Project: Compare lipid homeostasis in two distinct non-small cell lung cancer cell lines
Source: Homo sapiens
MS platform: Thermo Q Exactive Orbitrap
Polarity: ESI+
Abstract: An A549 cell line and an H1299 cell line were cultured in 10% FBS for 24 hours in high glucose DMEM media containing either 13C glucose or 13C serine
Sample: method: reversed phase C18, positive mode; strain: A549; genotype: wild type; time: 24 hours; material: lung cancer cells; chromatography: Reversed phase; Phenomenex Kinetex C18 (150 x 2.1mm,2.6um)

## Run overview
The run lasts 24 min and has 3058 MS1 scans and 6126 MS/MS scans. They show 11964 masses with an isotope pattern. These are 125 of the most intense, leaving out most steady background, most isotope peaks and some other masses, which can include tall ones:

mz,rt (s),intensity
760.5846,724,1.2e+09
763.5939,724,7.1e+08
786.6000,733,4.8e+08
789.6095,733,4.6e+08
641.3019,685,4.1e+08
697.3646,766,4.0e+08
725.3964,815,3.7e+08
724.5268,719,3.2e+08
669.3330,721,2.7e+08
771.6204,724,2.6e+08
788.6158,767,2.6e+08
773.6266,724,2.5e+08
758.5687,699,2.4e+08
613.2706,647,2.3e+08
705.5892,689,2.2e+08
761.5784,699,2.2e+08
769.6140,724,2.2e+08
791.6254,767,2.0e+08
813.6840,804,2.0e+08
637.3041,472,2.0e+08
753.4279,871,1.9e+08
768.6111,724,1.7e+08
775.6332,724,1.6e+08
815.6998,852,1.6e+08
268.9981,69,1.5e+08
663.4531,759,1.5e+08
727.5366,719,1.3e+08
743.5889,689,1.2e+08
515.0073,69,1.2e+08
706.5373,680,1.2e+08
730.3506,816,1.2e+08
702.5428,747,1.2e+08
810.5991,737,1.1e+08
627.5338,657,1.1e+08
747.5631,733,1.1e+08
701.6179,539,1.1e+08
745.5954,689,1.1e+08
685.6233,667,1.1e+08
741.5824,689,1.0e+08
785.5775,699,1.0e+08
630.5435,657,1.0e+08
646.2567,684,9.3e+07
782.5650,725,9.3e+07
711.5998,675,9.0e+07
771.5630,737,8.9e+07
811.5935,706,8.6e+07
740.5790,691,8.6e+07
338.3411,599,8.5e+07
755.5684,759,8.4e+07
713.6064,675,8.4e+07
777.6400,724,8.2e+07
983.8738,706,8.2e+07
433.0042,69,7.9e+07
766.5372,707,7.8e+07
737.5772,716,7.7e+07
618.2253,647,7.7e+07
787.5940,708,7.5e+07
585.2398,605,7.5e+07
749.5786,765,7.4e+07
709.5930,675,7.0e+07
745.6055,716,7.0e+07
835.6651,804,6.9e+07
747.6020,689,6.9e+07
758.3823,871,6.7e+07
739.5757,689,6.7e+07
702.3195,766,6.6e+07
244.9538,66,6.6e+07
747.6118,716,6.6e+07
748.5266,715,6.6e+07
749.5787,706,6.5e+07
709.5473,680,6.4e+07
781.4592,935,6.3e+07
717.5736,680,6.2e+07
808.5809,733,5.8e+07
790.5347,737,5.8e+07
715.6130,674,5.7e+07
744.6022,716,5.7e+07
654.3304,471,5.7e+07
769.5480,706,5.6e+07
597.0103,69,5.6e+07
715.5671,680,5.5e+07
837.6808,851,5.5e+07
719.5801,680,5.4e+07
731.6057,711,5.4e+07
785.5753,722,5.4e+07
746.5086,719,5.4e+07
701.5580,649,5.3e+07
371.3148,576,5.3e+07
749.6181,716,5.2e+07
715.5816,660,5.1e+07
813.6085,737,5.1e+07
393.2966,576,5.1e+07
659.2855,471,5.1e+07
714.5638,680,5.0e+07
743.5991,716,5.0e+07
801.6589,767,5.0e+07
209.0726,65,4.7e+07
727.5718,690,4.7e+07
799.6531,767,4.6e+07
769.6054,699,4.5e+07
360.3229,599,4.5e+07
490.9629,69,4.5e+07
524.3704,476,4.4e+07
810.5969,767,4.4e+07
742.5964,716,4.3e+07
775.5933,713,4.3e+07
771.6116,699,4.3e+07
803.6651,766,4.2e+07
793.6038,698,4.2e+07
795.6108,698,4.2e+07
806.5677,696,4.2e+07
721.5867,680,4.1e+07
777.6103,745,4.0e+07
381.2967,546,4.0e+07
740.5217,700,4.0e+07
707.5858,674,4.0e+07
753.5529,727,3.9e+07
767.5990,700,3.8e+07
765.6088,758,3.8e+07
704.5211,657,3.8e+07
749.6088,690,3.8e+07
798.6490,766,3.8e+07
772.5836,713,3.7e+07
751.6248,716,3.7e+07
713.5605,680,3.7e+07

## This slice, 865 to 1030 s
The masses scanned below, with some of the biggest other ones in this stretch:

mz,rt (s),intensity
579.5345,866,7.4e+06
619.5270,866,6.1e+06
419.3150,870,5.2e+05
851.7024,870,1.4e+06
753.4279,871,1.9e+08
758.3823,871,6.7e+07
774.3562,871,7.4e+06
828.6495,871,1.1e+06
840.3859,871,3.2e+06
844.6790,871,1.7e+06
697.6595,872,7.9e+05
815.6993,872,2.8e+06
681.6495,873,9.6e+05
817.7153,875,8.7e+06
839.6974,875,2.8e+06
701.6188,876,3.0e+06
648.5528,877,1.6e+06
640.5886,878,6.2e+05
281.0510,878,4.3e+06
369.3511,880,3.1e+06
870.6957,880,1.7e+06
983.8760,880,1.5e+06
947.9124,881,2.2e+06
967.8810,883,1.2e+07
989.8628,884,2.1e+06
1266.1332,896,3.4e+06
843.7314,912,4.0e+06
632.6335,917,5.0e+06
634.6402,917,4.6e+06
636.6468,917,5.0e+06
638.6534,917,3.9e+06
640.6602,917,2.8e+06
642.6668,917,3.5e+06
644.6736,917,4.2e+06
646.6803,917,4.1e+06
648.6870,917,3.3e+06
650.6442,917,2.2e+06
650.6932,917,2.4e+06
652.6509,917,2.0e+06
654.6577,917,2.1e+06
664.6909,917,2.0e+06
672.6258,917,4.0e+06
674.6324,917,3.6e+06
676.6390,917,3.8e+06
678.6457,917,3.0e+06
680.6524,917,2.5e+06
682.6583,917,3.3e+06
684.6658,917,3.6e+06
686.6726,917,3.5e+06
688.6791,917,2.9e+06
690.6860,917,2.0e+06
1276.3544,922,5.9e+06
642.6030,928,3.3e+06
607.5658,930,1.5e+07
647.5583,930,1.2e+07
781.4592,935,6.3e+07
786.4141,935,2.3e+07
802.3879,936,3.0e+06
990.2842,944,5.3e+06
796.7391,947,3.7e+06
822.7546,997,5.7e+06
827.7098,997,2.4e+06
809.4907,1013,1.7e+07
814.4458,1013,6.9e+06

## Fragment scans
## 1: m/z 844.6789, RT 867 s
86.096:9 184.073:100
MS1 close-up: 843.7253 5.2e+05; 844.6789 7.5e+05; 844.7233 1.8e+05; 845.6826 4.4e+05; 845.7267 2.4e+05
Level 3: PC 40:1 | C48H94NO8P | [M+H]+. Only the total of carbons and double bonds is known.
Assigned peaks:
m/z 86.096 C5H12N+
m/z 184.073 C5H15NO4P+

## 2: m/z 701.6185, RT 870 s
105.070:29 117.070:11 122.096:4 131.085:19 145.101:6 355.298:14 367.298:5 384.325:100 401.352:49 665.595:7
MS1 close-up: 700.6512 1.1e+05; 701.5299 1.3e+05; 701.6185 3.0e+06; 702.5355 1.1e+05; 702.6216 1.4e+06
Tentative composition C44H81N2O4+. Estimated probability 0.67. Class: Fatty Acyls.
Possible structures for C44H80N2O4 [M+H]+ (probability):
CCCCCCC(O)CCCCCCCCCCC(=O)NCc1cccc(CNC(=O)CCCCCCCCCCC(O)CCCCCC)c1 (47%)
none of these (53%)
Assigned peaks:
m/z 105.070 C8H9+
m/z 117.070 C9H9+
m/z 122.096 C8H12N+
m/z 131.085 C10H11+
m/z 145.101 C11H13+
m/z 355.298 C25H39O+
m/z 367.298 C26H39O+
m/z 384.325 C26H42NO+
m/z 401.352 C26H45N2O+
m/z 665.595 C44H77N2O2+ (2 H2O lost)

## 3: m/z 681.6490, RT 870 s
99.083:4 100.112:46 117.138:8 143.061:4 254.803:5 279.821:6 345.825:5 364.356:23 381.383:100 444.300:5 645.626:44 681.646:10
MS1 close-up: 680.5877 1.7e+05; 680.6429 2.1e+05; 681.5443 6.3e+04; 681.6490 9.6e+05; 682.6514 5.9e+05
C42H85N2O4+; most likely C42H84N2O4 as [M+H]+. No structure assigned. Estimated probability 0.99. Class: Fatty Acyls.
Assigned peaks:
m/z 100.112 C6H14N+
m/z 117.138 C6H17N2+
m/z 364.356 C24H46NO+
m/z 381.383 C24H49N2O+
m/z 645.626 C42H81N2O2+ (2 H2O lost)
m/z 681.646 C42H85N2O4+ (precursor)

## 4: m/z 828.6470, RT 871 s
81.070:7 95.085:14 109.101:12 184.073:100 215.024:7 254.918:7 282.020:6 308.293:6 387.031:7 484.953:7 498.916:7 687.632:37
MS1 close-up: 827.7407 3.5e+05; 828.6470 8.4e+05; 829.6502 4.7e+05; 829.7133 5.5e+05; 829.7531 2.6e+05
Ion formula C47H91NO8P+; adduct and structure open. Estimated probability 0.98. Class: Glycerophospholipids.
Assigned peaks:
m/z 81.070 C6H9+
m/z 95.085 C7H11+
m/z 109.101 C8H13+
m/z 184.073 C5H15NO4P+

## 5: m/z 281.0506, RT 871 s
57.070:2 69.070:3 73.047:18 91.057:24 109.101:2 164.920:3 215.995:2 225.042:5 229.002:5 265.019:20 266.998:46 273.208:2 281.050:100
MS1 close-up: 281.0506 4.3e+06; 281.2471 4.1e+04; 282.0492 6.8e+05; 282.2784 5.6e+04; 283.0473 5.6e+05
Reads as siloxane background ion. Estimated probability 0.95.

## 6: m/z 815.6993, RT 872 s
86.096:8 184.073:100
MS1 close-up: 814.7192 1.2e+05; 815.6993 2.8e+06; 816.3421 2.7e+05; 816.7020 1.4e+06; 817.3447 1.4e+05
Level 3: SM 42:1;O2 | C47H95N2O6P | [M+H]+. Sum composition; the individual chains are not resolved.
Assigned peaks:
m/z 86.096 C5H12N+
m/z 184.073 C5H15NO4P+

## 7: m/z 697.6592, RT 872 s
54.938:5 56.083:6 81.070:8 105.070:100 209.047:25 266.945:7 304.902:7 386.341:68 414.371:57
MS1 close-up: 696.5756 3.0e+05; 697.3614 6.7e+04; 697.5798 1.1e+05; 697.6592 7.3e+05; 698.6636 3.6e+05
Formula candidates: C46H85N2O2+, score 0.86. Top candidate: [M+H]+ of C46H84N2O2. Under C46H85N2O2+: assigned product ions: 414.371 C28H48NO+, 386.341 C26H44NO+, 105.070 C8H9+, 81.070 C6H9+.

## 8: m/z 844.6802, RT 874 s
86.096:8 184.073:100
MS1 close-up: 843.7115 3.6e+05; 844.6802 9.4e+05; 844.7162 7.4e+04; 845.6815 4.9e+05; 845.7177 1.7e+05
C48H95NO8P+; most likely C48H94NO8P as [M+H]+. No structure assigned. Estimated probability 0.99. Class: Glycerophospholipids.
Assigned peaks:
m/z 86.096 C5H12N+
m/z 184.073 C5H15NO4P+

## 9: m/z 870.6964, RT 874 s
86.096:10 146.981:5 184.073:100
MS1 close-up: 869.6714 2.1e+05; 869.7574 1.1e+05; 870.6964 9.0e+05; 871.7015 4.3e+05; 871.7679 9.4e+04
C50H97NO8P+; most likely C50H96NO8P as [M+H]+. No structure assigned. Estimated probability 0.95. Class: Glycerophospholipids.
Assigned peaks:
m/z 86.096 C5H12N+
m/z 184.073 C5H15NO4P+

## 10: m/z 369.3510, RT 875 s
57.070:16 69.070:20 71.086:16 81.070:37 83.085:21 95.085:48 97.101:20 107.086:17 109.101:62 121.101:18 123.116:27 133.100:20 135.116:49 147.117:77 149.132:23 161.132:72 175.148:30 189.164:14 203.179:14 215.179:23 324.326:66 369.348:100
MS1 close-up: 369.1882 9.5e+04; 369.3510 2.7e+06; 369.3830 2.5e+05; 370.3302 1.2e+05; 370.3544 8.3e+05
Low-mass fragments fit 161.132 C12H17+, 149.132 C11H17+, 147.117 C11H15+, 135.116 C10H15+, 133.100 C10H13+, 123.116 C9H15+, 121.101 C9H13+, 109.101 C8H13+, 107.086 C8H11+, 97.101 C7H13+, 95.085 C7H11+, 83.085 C6H11+, 81.070 C6H9+, 71.086 C5H11+, 69.070 C5H9+, 57.070 C4H9+.

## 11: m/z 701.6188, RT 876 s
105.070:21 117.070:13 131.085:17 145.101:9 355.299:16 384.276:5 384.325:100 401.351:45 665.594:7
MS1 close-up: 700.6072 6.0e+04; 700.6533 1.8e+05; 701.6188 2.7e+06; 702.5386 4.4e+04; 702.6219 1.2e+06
Tentative composition C44H81N2O4+. Estimated probability 0.67. Class: Fatty Acyls.
Possible structures for C44H80N2O4 [M+H]+ (probability):
CCCCCCC(O)CCCCCCCCCCC(=O)NCc1cccc(CNC(=O)CCCCCCCCCCC(O)CCCCCC)c1 (47%)
none of these (53%)
Assigned peaks:
m/z 105.070 C8H9+
m/z 117.070 C9H9+
m/z 131.085 C10H11+
m/z 145.101 C11H13+
m/z 355.299 C25H39O+
m/z 384.325 C26H42NO+
m/z 401.351 C26H45N2O+
m/z 665.594 C44H77N2O2+ (2 H2O lost)

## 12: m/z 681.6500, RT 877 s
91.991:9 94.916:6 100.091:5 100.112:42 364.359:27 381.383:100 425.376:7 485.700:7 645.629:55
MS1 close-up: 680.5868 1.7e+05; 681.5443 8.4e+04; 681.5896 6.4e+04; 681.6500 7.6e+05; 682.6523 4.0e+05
C42H85N2O4+; most likely C42H84N2O4 as [M+H]+. No structure assigned. Estimated probability 0.98. Class: Fatty Acyls.
Assigned peaks:
m/z 100.112 C6H14N+
m/z 381.383 C24H49N2O+
m/z 645.629 C42H81N2O2+ (2 H2O lost)

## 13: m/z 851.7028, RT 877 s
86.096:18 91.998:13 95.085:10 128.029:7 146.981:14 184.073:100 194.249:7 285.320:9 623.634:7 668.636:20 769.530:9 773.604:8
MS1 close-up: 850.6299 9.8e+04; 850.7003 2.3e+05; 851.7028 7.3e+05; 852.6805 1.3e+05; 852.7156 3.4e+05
Low-mass fragments fit 95.085 C7H11+, 86.096 C5H12N+.

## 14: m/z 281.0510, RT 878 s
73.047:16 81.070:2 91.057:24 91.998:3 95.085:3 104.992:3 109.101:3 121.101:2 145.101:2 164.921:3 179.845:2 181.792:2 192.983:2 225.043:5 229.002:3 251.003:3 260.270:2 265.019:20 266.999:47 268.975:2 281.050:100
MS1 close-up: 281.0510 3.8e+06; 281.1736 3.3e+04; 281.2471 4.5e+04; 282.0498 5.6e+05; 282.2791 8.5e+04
Reads as siloxane background ion. Estimated probability 0.95.

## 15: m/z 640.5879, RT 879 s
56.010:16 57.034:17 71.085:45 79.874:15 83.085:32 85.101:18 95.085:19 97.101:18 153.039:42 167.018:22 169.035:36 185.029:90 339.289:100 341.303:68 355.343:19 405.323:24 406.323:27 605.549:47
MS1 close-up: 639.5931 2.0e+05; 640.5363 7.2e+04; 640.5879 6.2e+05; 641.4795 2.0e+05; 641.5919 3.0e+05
[M+NH4]+ of DG 18:0_18:1, C39H74O5 (rule-based lipid annotation).
Assigned peaks:
m/z 57.034 C3H5O+
m/z 71.085 C5H11+
m/z 83.085 C6H11+
m/z 85.101 C6H13+
m/z 95.085 C7H11+
m/z 97.101 C7H13+
m/z 339.289 C21H39O3+
m/z 341.303 C21H41O3+
m/z 605.549 C39H73O4+ (H2O + NH3 lost)

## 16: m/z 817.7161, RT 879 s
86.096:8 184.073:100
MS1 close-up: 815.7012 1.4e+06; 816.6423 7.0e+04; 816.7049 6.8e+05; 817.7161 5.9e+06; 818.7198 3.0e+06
[M+H]+ of SM 42:0;O2, C47H97N2O6P (rule-based lipid annotation). Only the total of carbons and double bonds is known.
Assigned peaks:
m/z 86.096 C5H12N+
m/z 184.073 C5H15NO4P+

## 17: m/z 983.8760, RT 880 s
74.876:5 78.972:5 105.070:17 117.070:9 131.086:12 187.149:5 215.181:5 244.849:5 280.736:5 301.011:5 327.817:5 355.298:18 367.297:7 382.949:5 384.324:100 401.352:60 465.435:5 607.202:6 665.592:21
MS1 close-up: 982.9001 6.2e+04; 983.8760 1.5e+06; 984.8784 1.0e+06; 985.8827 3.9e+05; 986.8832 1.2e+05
Low-mass fragments fit 131.086 C10H11+, 117.070 C9H9+, 105.070 C8H9+.

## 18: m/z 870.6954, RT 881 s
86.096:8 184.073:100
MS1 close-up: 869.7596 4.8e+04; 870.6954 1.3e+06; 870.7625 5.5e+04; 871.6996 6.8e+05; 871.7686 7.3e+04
C50H97NO8P+; most likely C50H96NO8P as [M+H]+. No structure assigned. Estimated probability 0.97. Class: Glycerophospholipids.
Assigned peaks:
m/z 86.096 C5H12N+
m/z 184.073 C5H15NO4P+

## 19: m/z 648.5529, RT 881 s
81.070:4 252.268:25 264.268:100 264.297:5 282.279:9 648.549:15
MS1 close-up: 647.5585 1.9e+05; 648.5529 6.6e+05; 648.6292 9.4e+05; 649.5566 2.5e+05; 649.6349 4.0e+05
Formula candidates: C40H74NO5+, score 0.51; C38H75NNaO5+, score 0.40. Top candidate: [M+NH4]+ of C40H70O5. Under C40H74NO5+: assigned product ions: 282.279 C18H36NO+, 264.268 C18H34N+, 252.268 C17H34N+, 81.070 C6H9+. The spectrum may be mixed.

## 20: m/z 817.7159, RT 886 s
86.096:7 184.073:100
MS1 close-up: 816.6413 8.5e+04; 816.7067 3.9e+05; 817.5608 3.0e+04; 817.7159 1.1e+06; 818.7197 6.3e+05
Level 3: SM 42:0;O2 | C47H97N2O6P | [M+H]+. Sum composition; the individual chains are not resolved.
Assigned peaks:
m/z 86.096 C5H12N+
m/z 184.073 C5H15NO4P+

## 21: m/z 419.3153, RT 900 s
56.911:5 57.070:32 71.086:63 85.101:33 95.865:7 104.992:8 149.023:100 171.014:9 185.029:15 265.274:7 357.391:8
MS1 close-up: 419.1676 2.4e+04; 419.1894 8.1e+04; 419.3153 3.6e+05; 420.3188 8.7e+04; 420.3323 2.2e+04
C26H43O4+; most likely C26H42O4 as [M+H]+. No structure assigned. Estimated probability 0.96. Class: Benzene and substituted derivatives.
Assigned peaks:
m/z 57.070 C4H9+
m/z 71.086 C5H11+
m/z 85.101 C6H13+
m/z 149.023 C8H5O3+

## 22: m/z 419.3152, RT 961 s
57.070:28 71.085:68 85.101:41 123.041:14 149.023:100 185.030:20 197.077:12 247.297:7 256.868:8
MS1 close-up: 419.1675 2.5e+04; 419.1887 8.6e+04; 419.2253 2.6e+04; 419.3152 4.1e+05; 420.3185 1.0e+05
C26H43O4+; most likely C26H42O4 as [M+H]+. No structure assigned. Estimated probability 0.96. Class: Benzene and substituted derivatives.
Assigned peaks:
m/z 57.070 C4H9+
m/z 71.085 C5H11+
m/z 85.101 C6H13+
m/z 149.023 C8H5O3+

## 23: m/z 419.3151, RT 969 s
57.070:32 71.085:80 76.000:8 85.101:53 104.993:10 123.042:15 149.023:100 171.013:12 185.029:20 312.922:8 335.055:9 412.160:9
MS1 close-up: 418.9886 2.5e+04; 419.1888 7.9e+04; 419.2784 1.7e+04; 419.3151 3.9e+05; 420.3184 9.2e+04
C26H43O4+; most likely C26H42O4 as [M+H]+. No structure assigned. Estimated probability 0.95. Class: Benzene and substituted derivatives.
Assigned peaks:
m/z 57.070 C4H9+
m/z 71.085 C5H11+
m/z 85.101 C6H13+
m/z 149.023 C8H5O3+

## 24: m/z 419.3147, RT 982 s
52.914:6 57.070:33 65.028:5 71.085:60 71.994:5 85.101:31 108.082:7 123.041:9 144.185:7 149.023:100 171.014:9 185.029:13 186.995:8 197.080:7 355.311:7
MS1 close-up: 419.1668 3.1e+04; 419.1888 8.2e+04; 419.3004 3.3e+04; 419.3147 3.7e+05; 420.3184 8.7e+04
C26H43O4+; most likely C26H42O4 as [M+H]+. No structure assigned. Estimated probability 0.95. Class: Benzene and substituted derivatives.
Assigned peaks:
m/z 57.070 C4H9+
m/z 71.085 C5H11+
m/z 85.101 C6H13+
m/z 149.023 C8H5O3+
m/z 197.080 C10H13O4+

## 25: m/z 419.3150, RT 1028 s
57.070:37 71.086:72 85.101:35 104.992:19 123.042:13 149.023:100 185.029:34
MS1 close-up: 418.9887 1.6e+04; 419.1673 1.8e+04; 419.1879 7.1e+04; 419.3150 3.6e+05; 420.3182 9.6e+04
C26H43O4+; most likely C26H42O4 as [M+H]+. No structure assigned. Estimated probability 0.96. Class: Benzene and substituted derivatives.
Assigned peaks:
m/z 57.070 C4H9+
m/z 71.086 C5H11+
m/z 85.101 C6H13+
m/z 149.023 C8H5O3+

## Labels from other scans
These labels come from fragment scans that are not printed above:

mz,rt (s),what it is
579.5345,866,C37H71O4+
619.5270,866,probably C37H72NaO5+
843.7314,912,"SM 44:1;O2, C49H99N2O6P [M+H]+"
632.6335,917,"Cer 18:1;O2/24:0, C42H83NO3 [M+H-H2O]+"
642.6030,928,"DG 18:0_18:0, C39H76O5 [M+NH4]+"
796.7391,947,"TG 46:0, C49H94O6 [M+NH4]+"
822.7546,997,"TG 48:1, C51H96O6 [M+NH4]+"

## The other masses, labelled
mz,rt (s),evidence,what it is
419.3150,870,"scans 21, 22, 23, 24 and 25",probably C26H42O4 [M+H]+
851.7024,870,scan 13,no label
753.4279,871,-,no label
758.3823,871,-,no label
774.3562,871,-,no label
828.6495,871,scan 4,C47H91NO8P+
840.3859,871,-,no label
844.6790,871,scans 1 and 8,"PC 40:1, C48H94NO8P [M+H]+"
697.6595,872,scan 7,no label
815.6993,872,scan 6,"SM 42:1;O2, C47H95N2O6P [M+H]+"
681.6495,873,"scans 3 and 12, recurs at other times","probably C42H84N2O4 [M+H]+ (perhaps background, or a peak's tail)"
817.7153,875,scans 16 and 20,"SM 42:0;O2, C47H97N2O6P [M+H]+"
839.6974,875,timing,probably [M+Na]+ of the molecule that gives 817.7153 (SM 42:0;O2)
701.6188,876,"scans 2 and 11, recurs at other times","tentatively C44H81N2O4+ (perhaps background, or a peak's tail)"
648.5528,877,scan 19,no label
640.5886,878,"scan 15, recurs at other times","DG 18:0_18:1, C39H74O5 [M+NH4]+ (perhaps background, or a peak's tail)"
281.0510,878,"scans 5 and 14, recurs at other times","probably a siloxane background ion (perhaps background, or a peak's tail)"
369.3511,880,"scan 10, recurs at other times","no label (perhaps background, or a peak's tail)"
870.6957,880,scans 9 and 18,probably C50H96NO8P [M+H]+
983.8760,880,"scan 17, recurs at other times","no label (perhaps background, or a peak's tail)"
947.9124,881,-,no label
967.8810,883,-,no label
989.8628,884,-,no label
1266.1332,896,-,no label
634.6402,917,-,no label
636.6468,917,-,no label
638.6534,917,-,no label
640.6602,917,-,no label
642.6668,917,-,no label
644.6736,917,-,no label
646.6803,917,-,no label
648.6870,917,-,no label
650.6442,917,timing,probably [M+H]+ of the molecule that gives 632.6335 (Cer 18:1;O2/24:0)
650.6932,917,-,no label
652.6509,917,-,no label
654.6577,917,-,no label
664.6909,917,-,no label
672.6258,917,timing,probably [M+Na]+ of the molecule that gives 632.6335 (Cer 18:1;O2/24:0)
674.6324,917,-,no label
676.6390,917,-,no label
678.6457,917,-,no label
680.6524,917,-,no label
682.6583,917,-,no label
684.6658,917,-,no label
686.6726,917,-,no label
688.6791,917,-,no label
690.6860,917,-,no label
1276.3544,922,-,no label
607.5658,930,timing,probably [M+H-H2O]+ of the molecule that gives 642.6030 (DG 18:0_18:0)
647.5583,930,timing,probably [M+Na]+ of the molecule that gives 642.6030 (DG 18:0_18:0)
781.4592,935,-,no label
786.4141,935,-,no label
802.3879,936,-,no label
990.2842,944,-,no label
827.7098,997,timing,probably [M+Na]+ of the molecule that gives 822.7546 (TG 48:1)
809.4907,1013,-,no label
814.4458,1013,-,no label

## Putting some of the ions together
- At 875 s, 2 masses probably come from one molecule, SM 42:0;O2 (C47H97N2O6P): 817.7153 [M+H]+ and 839.6974 [M+Na]+.
- At 917 s, 3 masses probably come from one molecule, Cer 18:1;O2/24:0 (C42H83NO3): 632.6335 [M+H-H2O]+, 650.6442 [M+H]+ and 672.6258 [M+Na]+.
- At 928 s, 3 masses probably come from one molecule, DG 18:0_18:0 (C39H76O5): 642.6030 [M+NH4]+, 647.5583 [M+Na]+ and 607.5658 [M+H-H2O]+.
- At 997 s, 2 masses probably come from one molecule, TG 48:1 (C51H96O6): 822.7546 [M+NH4]+ and 827.7098 [M+Na]+.